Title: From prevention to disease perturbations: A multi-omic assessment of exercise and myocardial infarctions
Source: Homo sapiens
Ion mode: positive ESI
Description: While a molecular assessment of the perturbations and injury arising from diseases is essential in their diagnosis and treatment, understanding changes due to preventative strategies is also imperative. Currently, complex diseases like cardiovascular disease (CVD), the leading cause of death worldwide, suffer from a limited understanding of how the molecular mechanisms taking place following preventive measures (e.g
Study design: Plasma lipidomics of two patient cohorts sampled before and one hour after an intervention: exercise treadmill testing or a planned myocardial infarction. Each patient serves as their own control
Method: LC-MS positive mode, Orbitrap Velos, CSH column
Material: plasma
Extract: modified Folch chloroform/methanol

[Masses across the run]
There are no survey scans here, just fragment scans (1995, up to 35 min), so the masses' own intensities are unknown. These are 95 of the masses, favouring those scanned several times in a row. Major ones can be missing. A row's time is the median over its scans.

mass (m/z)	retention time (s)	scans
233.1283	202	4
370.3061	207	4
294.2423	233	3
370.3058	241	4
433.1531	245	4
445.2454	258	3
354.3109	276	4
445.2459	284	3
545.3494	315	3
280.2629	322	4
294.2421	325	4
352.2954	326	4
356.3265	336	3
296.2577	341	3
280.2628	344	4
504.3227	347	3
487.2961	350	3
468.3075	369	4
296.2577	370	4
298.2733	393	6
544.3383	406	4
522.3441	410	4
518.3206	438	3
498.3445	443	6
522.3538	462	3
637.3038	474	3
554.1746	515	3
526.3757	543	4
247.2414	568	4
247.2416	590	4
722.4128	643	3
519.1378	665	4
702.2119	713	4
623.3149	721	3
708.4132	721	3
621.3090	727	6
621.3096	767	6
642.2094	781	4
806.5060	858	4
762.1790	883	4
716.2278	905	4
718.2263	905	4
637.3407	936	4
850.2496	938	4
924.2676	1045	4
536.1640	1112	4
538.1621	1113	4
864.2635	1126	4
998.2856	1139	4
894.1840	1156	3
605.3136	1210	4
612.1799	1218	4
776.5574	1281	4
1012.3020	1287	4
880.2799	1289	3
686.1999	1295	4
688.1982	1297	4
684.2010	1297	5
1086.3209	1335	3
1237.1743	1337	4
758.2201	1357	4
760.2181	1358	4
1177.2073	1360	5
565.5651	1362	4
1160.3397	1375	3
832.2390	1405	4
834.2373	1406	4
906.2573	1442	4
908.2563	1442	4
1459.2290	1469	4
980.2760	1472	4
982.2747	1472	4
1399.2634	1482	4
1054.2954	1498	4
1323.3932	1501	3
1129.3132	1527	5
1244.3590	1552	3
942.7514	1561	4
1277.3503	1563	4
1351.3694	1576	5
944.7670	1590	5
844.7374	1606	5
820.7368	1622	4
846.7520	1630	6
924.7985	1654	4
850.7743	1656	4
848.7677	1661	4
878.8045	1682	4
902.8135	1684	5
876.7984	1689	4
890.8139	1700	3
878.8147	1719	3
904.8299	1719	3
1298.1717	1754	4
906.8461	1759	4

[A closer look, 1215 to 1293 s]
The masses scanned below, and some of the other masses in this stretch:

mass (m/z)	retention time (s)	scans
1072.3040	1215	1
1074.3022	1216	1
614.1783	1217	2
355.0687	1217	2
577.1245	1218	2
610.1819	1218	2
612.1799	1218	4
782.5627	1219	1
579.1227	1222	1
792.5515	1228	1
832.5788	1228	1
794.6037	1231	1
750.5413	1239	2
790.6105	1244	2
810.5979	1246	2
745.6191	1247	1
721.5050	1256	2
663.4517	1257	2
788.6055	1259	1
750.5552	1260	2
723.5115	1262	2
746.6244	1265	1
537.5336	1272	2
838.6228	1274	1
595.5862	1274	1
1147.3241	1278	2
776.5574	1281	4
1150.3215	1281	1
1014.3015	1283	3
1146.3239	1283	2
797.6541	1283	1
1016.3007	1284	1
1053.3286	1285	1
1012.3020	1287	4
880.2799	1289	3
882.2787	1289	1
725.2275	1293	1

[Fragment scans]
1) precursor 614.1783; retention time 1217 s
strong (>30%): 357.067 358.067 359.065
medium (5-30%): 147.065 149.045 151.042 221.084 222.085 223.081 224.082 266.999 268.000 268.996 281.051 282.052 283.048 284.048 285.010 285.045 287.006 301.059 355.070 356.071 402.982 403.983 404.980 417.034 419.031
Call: Low-mass fragments fit 149.045 C5H9O5+, 147.065 C6H11O4+.

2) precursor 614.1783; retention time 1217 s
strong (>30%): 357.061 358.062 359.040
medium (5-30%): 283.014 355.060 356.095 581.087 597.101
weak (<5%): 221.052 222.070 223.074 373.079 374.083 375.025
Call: Formula candidates: C29H32N3O10S+, score 0.08.

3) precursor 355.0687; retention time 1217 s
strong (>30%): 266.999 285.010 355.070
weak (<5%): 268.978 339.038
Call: Reads as siloxane background ion.

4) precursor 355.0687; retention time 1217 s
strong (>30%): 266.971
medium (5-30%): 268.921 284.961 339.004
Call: Reads as inorganic or metal-containing ion.

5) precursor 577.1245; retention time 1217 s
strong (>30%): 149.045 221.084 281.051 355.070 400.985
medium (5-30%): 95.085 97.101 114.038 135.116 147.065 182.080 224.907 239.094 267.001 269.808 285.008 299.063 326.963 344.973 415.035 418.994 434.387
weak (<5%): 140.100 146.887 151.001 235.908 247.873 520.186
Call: Low-mass fragments fit 147.065 C6H11O4+, 135.116 C10H15+, 97.101 C7H13+, 95.085 C7H11+.

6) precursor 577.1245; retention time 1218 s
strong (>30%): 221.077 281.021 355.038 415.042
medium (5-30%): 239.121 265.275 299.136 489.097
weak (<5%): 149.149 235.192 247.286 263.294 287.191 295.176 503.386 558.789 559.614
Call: Reads as siloxane background ion. This scan alone may not settle the call.

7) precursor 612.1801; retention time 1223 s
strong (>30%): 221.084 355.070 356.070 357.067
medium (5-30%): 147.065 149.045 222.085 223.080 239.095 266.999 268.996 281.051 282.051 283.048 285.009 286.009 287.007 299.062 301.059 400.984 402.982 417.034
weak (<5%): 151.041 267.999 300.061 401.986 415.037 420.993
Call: Low-mass fragments fit 149.045 C5H9O5+, 147.065 C6H11O4+.

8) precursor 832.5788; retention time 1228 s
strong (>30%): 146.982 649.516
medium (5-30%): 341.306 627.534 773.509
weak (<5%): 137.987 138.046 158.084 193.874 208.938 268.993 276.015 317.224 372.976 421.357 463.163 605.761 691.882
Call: Composition C46H84NNaO8P+; not identified further. Class: Glycerophospholipids.
Annotated peaks:
  146.982 C2H5NaO4P+
  773.509 C43H75NaO8P+ loss of C3H9N

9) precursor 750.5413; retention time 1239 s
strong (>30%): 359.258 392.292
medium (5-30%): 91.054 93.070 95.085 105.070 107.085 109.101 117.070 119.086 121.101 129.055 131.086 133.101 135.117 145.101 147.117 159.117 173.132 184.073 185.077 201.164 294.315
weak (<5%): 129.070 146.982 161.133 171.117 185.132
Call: Composition C43H77NO7P+; not identified further.
Annotated peaks:
  91.054 C7H7+
  93.070 C7H9+
  95.085 C7H11+
  105.070 C8H9+
  107.085 C8H11+
  109.101 C8H13+
  117.070 C9H9+
  119.086 C9H11+
  121.101 C9H13+
  129.055 C6H9O3+
  129.070 C10H9+
  131.086 C10H11+
  133.101 C10H13+
  135.117 C10H15+
  145.101 C11H13+
  147.117 C11H15+
  159.117 C12H15+
  161.133 C12H17+
  171.117 C13H15+
  173.132 C13H17+
  184.073 C5H15NO4P+
  185.132 C14H17+
  201.164 C15H21+
  294.315 C20H40N+
  359.258 C23H35O3+
  392.292 C20H43NO4P+

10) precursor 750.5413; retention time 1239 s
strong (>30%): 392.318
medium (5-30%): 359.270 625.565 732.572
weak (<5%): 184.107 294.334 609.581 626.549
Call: Composition C43H77NO7P+; not identified further. This scan alone may not settle the call.

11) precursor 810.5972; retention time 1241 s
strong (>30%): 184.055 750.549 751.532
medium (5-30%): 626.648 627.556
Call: Ion formula probably C46H85NO8P+.

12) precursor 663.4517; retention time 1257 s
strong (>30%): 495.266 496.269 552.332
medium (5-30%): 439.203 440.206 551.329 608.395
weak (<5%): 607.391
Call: Likely Tris(2,4-di-tert-butylphenyl)phosphate, CC(C)(C)c1ccc(OP(=O)(Oc2ccc(C(C)(C)C)cc2C(C)(C)C)Oc2ccc(C(C)(C)C)cc2C(C)(C)C)c(C(C)(C)C)c1 (C42H63O4P, [M+H]+).

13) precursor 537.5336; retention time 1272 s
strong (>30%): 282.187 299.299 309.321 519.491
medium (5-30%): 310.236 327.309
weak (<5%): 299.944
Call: Ion formula probably C34H69N2O2+. Much of the strong signal is not assigned to this ion.

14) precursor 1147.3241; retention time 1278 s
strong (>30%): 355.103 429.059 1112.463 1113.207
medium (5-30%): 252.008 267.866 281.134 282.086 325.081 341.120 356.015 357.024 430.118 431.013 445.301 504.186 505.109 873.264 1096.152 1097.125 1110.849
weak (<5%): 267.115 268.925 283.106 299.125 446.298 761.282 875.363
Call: Ion formula probably C54H60NaO26+.

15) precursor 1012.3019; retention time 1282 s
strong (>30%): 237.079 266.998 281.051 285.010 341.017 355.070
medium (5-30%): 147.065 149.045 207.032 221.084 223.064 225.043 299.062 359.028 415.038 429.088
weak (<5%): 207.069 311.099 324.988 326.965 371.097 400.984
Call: Low-mass fragments fit 149.045 C5H9O5+, 147.065 C6H11O4+.

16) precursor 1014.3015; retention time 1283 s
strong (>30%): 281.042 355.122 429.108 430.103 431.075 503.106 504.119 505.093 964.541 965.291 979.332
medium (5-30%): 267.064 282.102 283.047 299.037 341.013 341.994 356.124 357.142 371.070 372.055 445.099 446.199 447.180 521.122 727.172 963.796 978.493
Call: Reads as siloxane background ion. This scan alone may not settle the call.

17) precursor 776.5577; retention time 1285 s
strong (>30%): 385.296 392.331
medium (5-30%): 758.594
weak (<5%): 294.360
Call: Ion formula probably C45H79NO7P+. Class: Glycerophospholipids.
Annotated peaks:
  385.296 C25H39NO2+•
  392.331 C28H42N+

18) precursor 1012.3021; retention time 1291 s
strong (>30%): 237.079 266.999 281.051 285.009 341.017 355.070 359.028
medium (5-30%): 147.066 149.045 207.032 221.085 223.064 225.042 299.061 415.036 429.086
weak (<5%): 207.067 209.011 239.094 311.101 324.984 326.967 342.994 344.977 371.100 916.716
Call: Low-mass fragments fit 149.045 C5H9O5+, 147.066 C6H11O4+.

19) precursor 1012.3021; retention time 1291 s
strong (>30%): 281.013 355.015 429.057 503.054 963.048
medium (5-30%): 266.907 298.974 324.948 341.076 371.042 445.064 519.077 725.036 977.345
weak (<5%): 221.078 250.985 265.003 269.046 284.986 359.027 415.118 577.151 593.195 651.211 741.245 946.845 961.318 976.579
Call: Reads as siloxane background ion. This scan alone may not settle the call.

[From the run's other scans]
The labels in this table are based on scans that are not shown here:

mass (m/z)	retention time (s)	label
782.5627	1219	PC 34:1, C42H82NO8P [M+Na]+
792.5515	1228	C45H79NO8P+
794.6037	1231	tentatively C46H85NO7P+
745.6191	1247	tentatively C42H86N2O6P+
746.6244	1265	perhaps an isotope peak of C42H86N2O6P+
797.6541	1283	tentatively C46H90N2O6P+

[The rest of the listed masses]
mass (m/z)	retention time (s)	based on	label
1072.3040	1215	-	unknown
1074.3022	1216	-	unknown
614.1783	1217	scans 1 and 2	unknown
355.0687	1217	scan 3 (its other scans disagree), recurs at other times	probably a siloxane background ion (perhaps background, or a peak's tail)
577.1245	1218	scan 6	probably a siloxane background ion
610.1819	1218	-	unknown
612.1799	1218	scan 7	unknown
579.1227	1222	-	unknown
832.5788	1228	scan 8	C46H84NNaO8P+
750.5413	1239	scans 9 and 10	C43H77NO7P+
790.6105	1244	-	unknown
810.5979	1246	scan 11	tentatively C46H85NO8P+
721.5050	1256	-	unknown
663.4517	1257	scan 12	likely Tris(2,4-di-tert-butylphenyl)phosphate, C42H63O4P [M+H]+, usually a lab contaminant
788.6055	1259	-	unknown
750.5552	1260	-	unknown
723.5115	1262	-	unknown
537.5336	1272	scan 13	tentatively C34H69N2O2+ (the spectrum may be mixed)
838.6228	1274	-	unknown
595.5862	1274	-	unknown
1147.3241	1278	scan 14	tentatively C54H60NaO26+
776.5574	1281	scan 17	tentatively C45H79NO7P+
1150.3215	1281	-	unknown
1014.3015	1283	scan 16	probably a siloxane background ion
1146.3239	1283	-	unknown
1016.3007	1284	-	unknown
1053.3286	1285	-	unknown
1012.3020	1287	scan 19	probably a siloxane background ion
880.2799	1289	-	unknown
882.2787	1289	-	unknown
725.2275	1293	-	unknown